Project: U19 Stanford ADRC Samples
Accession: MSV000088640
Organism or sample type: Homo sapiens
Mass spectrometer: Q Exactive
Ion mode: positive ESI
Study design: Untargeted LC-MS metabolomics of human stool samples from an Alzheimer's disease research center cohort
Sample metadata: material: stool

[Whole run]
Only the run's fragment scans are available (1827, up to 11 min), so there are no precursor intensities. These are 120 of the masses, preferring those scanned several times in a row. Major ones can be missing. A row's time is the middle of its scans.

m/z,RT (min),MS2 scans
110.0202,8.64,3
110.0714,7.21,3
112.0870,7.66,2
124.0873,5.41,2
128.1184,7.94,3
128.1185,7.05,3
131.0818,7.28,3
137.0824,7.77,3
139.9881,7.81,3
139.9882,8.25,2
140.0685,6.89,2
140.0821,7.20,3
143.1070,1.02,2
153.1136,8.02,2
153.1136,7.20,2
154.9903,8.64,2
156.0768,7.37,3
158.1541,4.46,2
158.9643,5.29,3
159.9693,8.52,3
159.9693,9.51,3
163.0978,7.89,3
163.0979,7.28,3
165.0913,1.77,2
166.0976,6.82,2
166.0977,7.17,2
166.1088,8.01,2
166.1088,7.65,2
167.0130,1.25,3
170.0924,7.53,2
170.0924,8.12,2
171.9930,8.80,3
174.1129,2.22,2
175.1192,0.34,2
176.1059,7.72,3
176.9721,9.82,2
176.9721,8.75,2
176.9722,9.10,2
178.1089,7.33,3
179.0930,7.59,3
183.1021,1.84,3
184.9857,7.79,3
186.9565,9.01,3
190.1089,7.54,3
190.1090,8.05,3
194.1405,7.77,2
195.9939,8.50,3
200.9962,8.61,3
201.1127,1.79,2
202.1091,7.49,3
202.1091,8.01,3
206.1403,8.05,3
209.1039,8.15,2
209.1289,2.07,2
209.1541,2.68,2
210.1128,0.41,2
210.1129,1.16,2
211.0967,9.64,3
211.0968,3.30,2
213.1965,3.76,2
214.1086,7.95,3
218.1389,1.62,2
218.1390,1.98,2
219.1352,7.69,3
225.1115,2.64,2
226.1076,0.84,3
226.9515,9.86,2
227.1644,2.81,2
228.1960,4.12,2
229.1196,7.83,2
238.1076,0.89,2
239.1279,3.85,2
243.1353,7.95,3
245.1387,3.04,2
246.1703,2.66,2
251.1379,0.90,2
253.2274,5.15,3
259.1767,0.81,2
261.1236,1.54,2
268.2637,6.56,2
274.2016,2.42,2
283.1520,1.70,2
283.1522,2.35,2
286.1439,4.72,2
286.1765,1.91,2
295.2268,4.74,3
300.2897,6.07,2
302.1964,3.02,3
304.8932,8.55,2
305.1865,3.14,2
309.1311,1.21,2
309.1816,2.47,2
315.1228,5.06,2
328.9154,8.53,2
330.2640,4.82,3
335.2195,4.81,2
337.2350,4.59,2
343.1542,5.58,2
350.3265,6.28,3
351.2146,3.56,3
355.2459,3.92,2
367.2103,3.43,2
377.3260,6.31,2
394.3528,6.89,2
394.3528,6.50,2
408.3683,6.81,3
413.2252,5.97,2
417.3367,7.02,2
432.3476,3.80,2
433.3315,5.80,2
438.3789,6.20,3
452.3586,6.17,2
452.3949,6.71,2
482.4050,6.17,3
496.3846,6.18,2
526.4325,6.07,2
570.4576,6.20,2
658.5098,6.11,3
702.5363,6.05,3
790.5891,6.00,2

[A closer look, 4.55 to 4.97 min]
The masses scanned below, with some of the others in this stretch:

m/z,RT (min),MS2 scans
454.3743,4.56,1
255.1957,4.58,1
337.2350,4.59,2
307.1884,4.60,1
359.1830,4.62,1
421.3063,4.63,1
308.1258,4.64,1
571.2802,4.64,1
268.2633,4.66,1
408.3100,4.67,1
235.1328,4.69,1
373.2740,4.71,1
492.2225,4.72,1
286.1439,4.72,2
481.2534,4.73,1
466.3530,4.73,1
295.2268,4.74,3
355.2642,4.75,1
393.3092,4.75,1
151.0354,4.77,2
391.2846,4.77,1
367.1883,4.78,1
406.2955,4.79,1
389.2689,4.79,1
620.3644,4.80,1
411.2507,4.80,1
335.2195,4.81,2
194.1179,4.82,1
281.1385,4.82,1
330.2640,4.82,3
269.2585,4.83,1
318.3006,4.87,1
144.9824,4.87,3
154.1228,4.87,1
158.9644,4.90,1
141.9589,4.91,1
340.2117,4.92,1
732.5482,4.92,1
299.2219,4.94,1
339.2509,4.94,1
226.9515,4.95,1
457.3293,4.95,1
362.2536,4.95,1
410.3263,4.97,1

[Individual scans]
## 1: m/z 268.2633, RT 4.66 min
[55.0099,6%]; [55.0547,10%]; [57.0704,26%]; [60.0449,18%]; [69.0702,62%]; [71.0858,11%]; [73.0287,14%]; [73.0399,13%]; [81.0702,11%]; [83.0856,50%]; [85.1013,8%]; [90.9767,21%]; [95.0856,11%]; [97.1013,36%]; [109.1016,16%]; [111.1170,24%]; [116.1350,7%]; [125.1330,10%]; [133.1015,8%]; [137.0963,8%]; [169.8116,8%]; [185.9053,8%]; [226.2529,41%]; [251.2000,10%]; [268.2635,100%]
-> Tentative composition C17H34NO+.
Fragment ions: 55.0547: C4H7+; 57.0704: C4H9+; 60.0449: C2H6NO+; 69.0702: C5H9+; 71.0858: C5H11+; 81.0702: C6H9+; 83.0856: C6H11+; 85.1013: C6H13+; 95.0856: C7H11+; 97.1013: C7H13+; 109.1016: C8H13+; 111.1170: C8H15+; 125.1330: C9H17+; 133.1015: C10H13+; 137.0963: C9H13O+; 226.2529: C15H32N+ (C2H2O lost); 268.2635: C17H34NO+ precursor

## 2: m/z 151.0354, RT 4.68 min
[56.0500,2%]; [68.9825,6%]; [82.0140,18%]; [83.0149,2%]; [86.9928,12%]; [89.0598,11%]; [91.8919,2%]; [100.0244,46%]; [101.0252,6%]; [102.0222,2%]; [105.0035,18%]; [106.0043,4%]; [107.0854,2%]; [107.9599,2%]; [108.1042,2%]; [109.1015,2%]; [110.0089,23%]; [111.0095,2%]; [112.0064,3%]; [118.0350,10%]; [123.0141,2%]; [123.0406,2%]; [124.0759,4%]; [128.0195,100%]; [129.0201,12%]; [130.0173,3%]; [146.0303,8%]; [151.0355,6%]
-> Likely magnesium adduct ion: MgC5H7N2O2+.

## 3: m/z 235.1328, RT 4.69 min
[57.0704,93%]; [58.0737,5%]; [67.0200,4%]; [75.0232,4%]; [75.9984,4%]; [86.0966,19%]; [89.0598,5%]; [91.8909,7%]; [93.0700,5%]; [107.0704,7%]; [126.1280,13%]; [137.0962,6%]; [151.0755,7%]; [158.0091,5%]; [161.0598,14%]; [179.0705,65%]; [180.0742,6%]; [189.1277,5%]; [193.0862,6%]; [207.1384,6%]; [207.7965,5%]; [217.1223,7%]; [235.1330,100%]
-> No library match. Formula: undetermined. Mass differences fit C4H8 to 179.0705. Small ions: 137.0962 C9H13O+, 126.1280 C8H16N+, 93.0700 C7H9+, 89.0598 C4H9O2+, 86.0966 C5H12N+, 57.0704 C4H9+.

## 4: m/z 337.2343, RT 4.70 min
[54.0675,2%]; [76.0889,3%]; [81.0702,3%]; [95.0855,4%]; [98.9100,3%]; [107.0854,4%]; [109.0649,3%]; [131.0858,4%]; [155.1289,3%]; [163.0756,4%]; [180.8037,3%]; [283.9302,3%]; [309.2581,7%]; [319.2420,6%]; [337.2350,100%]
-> Tentative composition C18H34NaO4+. A better scan would help confirm this.

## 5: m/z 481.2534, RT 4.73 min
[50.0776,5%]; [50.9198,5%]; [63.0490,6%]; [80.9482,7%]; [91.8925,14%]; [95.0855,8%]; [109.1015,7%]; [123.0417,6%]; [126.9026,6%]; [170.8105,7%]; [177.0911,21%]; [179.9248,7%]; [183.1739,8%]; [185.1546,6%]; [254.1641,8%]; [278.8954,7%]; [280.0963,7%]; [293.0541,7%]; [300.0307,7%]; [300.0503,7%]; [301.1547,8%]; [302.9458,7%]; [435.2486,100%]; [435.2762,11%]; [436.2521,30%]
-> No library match. Formula: undetermined. Mass differences fit CH2O2 to 435.2486. Small ions: 109.1015 C8H13+, 95.0855 C7H11+.

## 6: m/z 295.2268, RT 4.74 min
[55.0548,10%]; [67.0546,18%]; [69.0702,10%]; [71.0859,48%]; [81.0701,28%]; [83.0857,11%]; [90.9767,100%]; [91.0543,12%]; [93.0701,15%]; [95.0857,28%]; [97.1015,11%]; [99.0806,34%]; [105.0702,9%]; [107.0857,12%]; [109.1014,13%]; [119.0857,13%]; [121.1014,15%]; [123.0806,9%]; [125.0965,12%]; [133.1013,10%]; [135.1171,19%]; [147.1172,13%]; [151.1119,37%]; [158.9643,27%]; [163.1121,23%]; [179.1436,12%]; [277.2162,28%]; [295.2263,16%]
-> Composition C18H31O3+; not identified further.
Fragment ions: 55.0548: C4H7+; 67.0546: C5H7+; 69.0702: C5H9+; 71.0859: C5H11+; 81.0701: C6H9+; 83.0857: C6H11+; 91.0543: C7H7+; 93.0701: C7H9+; 95.0857: C7H11+; 97.1015: C7H13+; 99.0806: C6H11O+; 105.0702: C8H9+; 107.0857: C8H11+; 109.1014: C8H13+; 119.0857: C9H11+; 121.1014: C9H13+; 123.0806: C8H11O+; 125.0965: C8H13O+; 133.1013: C10H13+; 135.1171: C10H15+; 147.1172: C11H15+; 151.1119: C10H15O+; 163.1121: C11H15O+; 179.1436: C12H19O+; 277.2162: C18H29O2+ (H2O lost); 295.2263: C18H31O3+ precursor

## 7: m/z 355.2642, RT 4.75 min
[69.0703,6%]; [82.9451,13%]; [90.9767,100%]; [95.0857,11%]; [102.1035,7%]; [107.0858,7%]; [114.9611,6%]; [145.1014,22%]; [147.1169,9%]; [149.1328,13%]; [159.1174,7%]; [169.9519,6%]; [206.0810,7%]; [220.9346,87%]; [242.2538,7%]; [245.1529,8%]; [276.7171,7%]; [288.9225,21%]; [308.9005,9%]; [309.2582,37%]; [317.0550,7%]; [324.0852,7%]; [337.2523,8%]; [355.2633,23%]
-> Composition C24H35O2+; not identified further. Possibly formed in the source. Some main peaks are unassigned, so the spectrum may be mixed.

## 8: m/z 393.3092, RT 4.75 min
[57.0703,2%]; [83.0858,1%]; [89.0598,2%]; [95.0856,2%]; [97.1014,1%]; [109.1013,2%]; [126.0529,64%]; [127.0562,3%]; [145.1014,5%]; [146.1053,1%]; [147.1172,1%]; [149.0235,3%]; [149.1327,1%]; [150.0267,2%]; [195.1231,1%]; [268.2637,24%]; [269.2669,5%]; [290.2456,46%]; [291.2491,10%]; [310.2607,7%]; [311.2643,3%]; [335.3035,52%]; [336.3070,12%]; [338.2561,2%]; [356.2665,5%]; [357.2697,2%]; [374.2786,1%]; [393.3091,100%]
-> [M+Na]+ of C21H42N2O3; probably Myristamidopropyl betaine, CCCCCCCCCCCCCC(=O)NCCC[N+](C)(C)CC(=O)[O-] or a near isomer. Class: Carboxylic acids and derivatives.
Fragment ions: 126.0529: C4H9NNaO2+; 145.1014: C11H13+; 268.2637: C17H34NO+; 290.2456: C17H33NNaO+; 335.3035: C19H40N2NaO+ (C2H2O2 lost); 393.3091: C21H42N2NaO3+ precursor

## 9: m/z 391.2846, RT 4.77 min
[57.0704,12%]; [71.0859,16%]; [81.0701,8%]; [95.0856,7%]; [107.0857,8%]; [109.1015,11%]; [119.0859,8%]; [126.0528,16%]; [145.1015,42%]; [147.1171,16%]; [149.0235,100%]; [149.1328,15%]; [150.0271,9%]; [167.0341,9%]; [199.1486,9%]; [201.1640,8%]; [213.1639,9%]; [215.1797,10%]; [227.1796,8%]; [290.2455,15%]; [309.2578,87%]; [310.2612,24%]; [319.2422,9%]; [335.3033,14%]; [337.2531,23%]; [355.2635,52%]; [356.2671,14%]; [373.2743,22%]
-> [M+H]+ of C24H38O4; probably 12-Ketolithocholic acid, CC(CCC(=O)O)C1CCC2C3CCC4CC(O)CCC4(C)C3CC(=O)C12C or a near isomer. Class: Steroids and steroid derivatives.
Fragment ions: 57.0704: C4H9+; 71.0859: C5H11+; 81.0701: C6H9+; 95.0856: C7H11+; 107.0857: C8H11+; 109.1015: C8H13+; 119.0859: C9H11+; 145.1015: C11H13+; 147.1171: C11H15+; 149.0235: C8H5O3+; 149.1328: C11H17+; 167.0341: C8H7O4+; 199.1486: C15H19+; 201.1640: C15H21+; 213.1639: C16H21+; 215.1797: C16H23+; 227.1796: C17H23+; 309.2578: C23H33+; 319.2422: C24H31+; 337.2531: C24H33O+ (3 H2O lost); 355.2635: C24H35O2+ (2 H2O lost); 373.2743: C24H37O3+ (H2O lost)
Chance of each structure for C24H38O4 [M+H]+: 12-Ketolithocholic acid, CC(CCC(=O)O)C1CCC2C3CCC4CC(O)CCC4(C)C3CC(=O)C12C, p=28%; 3beta-Hydroxy-11-oxo-5beta-cholan-24-oic Acid, CC(CCC(=O)O)C1CCC2C3CCC4CC(O)CCC4(C)C3C(=O)CC12C, p=12%; 3alpha,7beta-Dihydroxy-5beta-chol-22-en-24-oic Acid, CC(C=CC(=O)O)C1CCC2C3C(O)CC4CC(O)CCC4(C)C3CCC12C, p=6%; 7beta-Hydroxy-12-oxo-5beta-cholan-24-oic Acid, CC(CCC(=O)O)C1CCC2C3C(O)CC4CCCCC4(C)C3CC(=O)C12C, p=5%; other, p=49%

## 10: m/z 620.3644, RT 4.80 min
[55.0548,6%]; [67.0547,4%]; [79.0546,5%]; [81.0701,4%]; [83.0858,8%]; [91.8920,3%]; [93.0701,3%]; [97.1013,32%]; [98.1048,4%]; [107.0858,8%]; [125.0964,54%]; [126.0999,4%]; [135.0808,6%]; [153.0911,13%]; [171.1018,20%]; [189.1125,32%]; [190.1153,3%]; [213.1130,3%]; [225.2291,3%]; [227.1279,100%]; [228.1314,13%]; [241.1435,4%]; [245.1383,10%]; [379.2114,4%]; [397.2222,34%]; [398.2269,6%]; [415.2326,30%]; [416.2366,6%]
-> Tentative composition C30H54NO12+.
Fragment ions: 55.0548: C4H7+; 79.0546: C6H7+; 81.0701: C6H9+; 83.0858: C6H11+; 97.1013: C7H13+; 107.0858: C8H11+; 125.0964: C8H13O+; 135.0808: C9H11O+; 153.0911: C9H13O2+; 171.1018: C9H15O3+; 189.1125: C9H17O4+; 227.1279: C12H19O4+; 245.1383: C12H21O5+; 397.2222: C21H33O7+; 415.2326: C21H35O8+

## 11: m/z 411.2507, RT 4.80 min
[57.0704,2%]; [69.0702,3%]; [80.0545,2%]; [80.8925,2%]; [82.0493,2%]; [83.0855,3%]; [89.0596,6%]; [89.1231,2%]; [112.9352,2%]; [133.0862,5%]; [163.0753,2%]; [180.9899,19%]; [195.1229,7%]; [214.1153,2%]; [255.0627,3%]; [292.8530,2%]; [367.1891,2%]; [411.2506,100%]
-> C24H36NaO4+; most likely C24H36O4 as [M+Na]+. No structure assigned. Class: Steroids and steroid derivatives. Another ion of the same compound would help confirm this.
Fragment ions: 57.0704: C4H9+; 69.0702: C5H9+; 83.0855: C6H11+; 163.0753: C10H11O2+; 255.0627: C13H12NaO4+; 367.1891: C21H28NaO4+ (C3H8 lost); 411.2506: C24H36NaO4+ precursor

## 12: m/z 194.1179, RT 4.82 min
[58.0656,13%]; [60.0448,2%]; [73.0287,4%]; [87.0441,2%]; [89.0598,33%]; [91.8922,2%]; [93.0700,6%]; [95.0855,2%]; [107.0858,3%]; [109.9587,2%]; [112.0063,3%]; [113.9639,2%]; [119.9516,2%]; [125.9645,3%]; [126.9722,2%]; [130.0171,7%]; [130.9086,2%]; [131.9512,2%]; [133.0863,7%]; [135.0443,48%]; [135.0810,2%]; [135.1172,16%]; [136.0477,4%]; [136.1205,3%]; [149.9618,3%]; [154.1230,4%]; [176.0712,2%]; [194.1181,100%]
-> Tentative composition C11H16NO2+.
Fragment ions: 58.0656: C3H8N+; 60.0448: C2H6NO+; 73.0287: C3H5O2+; 87.0441: C4H7O2+; 93.0700: C7H9+; 95.0855: C7H11+ (C4H5NO2 lost); 107.0858: C8H11+ (C3H5NO2 lost); 135.0443: C8H7O2+ (C3H9N lost); 135.1172: C10H15+ (CHNO2 lost); 194.1181: C11H16NO2+ precursor

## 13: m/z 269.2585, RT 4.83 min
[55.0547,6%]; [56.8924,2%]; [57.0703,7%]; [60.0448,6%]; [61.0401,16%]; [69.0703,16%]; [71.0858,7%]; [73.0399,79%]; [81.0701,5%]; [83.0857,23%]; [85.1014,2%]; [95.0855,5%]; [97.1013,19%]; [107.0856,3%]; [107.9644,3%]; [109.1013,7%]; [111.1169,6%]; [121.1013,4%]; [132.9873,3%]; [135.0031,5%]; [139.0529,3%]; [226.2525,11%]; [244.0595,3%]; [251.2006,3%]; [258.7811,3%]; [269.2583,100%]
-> C16H33N2O+; most likely C16H32N2O as [M+H]+. No structure assigned.
Fragment ions: 55.0547: C4H7+; 57.0703: C4H9+; 60.0448: C2H6NO+; 69.0703: C5H9+; 71.0858: C5H11+; 73.0399: C2H5N2O+; 81.0701: C6H9+; 83.0857: C6H11+; 95.0855: C7H11+; 97.1013: C7H13+; 109.1013: C8H13+; 111.1169: C8H15+; 121.1013: C9H13+; 226.2525: C15H32N+ (HNCO lost); 269.2583: C16H33N2O+ precursor

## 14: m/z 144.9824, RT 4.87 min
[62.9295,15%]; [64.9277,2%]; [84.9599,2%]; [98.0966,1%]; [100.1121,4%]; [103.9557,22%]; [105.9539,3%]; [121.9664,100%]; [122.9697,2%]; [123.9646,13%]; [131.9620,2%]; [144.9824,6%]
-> Reads as inorganic or metal-containing ion.

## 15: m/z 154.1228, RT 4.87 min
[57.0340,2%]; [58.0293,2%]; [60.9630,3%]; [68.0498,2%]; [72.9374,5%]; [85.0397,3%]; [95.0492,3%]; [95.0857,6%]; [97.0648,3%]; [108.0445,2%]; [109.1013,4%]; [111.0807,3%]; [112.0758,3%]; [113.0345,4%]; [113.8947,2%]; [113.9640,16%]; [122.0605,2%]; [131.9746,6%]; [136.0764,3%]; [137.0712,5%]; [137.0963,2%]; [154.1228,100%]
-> Tentative composition C9H16NO+.

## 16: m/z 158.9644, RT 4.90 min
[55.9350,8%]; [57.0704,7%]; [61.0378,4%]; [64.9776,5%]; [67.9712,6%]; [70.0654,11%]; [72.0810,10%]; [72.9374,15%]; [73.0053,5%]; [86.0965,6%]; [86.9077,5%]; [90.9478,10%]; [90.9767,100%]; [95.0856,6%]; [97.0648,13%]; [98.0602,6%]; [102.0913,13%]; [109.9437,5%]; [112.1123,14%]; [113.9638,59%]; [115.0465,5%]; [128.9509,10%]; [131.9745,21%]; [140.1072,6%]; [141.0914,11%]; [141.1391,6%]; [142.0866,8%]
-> Reads as salt cluster ion.

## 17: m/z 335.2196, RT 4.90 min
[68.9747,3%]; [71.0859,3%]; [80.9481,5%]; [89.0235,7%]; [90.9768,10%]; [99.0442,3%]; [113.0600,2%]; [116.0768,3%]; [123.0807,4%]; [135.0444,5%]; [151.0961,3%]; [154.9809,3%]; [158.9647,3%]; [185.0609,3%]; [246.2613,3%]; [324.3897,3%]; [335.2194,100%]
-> Composition C18H32NaO4+; not identified further. A better scan would help confirm this.

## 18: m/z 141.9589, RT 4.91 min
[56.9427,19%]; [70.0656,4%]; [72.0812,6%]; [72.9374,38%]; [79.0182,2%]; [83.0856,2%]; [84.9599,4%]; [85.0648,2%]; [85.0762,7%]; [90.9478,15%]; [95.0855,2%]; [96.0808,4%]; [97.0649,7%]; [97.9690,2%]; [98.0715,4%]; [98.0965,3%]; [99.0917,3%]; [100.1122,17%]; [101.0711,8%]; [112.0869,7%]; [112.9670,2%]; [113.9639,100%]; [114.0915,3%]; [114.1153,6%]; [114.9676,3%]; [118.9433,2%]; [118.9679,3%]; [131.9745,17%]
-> Reads as inorganic or metal-containing ion.

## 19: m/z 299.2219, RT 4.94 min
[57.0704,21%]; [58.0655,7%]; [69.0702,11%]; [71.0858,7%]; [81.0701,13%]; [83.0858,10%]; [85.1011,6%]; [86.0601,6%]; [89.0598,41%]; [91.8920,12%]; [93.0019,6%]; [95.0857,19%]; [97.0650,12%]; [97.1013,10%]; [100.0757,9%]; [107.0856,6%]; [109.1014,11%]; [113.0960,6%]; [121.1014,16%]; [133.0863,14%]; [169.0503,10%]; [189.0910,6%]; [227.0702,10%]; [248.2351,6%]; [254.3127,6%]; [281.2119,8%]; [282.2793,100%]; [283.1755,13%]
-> C17H31O4+; most likely C17H30O4 as [M+H]+. No structure assigned.
Fragment ions: 57.0704: C4H9+; 69.0702: C5H9+; 71.0858: C5H11+; 81.0701: C6H9+; 83.0858: C6H11+; 85.1011: C6H13+; 95.0857: C7H11+; 97.0650: C6H9O+; 97.1013: C7H13+; 107.0856: C8H11+; 109.1014: C8H13+; 113.0960: C7H13O+; 121.1014: C9H13+; 281.2119: C17H29O3+ (H2O lost)

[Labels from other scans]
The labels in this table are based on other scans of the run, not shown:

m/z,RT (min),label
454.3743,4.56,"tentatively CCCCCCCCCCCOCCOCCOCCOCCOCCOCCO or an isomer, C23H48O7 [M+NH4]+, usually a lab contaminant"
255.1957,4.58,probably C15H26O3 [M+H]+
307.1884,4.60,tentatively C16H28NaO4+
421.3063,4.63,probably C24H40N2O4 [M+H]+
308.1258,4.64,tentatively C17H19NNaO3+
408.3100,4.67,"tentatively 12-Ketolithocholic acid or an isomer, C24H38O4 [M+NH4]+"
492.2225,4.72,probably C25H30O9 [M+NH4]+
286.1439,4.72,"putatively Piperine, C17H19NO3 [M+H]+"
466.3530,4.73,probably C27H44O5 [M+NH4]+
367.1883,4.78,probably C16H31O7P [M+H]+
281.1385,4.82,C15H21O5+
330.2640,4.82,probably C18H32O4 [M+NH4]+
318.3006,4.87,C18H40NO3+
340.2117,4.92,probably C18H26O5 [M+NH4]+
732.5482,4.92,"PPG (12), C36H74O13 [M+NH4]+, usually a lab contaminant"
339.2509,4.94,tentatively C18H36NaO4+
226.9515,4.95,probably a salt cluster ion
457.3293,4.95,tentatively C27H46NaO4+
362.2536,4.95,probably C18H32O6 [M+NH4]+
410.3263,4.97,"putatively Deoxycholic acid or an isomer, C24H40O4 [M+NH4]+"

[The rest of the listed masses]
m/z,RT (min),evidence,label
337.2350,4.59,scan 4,tentatively C18H34NaO4+
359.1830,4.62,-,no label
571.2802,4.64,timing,probably [2M+H]+ of the molecule that gives 286.1439 (putatively Piperine)
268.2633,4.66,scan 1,tentatively C17H34NO+
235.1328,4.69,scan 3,no label
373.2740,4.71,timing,probably [M+H-H2O]+ of the molecule that gives 408.3100 (tentatively 12-Ketolithocholic acid or an isomer)
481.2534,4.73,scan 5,no label
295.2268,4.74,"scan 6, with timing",probably [M+H-H2O]+ of the molecule that gives 330.2640 (C18H32O4)
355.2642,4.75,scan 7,probably C24H35O2+ (the spectrum may be mixed)
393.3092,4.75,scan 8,"likely Myristamidopropyl betaine or an isomer, C21H42N2O3 [M+Na]+, usually a lab contaminant"
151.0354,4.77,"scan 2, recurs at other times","probably a magnesium adduct ion (perhaps background, or a peak's tail)"
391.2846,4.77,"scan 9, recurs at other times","likely 12-Ketolithocholic acid or an isomer, C24H38O4 [M+H]+ (perhaps background, or a peak's tail)"
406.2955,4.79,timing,probably [M+NH4]+ of the molecule that gives 411.2507 (C24H36O4)
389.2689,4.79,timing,probably [M+H]+ of the molecule that gives 411.2507 (C24H36O4)
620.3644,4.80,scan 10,tentatively C30H54NO12+
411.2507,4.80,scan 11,probably C24H36O4 [M+Na]+
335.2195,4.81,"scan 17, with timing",probably [M+Na]+ of the molecule that gives 330.2640 (C18H32O4)
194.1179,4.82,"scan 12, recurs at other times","tentatively C11H16NO2+ (perhaps background, or a peak's tail)"
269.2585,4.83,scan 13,probably C16H32N2O [M+H]+
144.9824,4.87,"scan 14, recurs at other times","probably an inorganic or metal-containing ion (perhaps background, or a peak's tail)"
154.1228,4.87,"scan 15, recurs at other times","tentatively C9H16NO+ (perhaps background, or a peak's tail)"
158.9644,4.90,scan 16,probably a salt cluster ion
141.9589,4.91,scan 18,probably an inorganic or metal-containing ion
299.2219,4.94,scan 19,probably C17H30O4 [M+H]+

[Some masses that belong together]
- At 4.67 min, 2 masses probably come from one molecule, tentatively 12-Ketolithocholic acid or an isomer (C24H38O4): 408.3100 [M+NH4]+ and 373.2740 [M+H-H2O]+.
- At 4.72 min, 2 masses probably come from one molecule, putatively Piperine (C17H19NO3): 286.1439 [M+H]+ and 571.2802 [2M+H]+.
- At 4.80 min, 3 masses probably come from one molecule, C24H36O4: 411.2507 [M+Na]+, 389.2689 [M+H]+ and 406.2955 [M+NH4]+.
- At 4.82 min, 3 masses probably come from one molecule, C18H32O4: 330.2640 [M+NH4]+, 335.2195 [M+Na]+ and 295.2268 [M+H-H2O]+.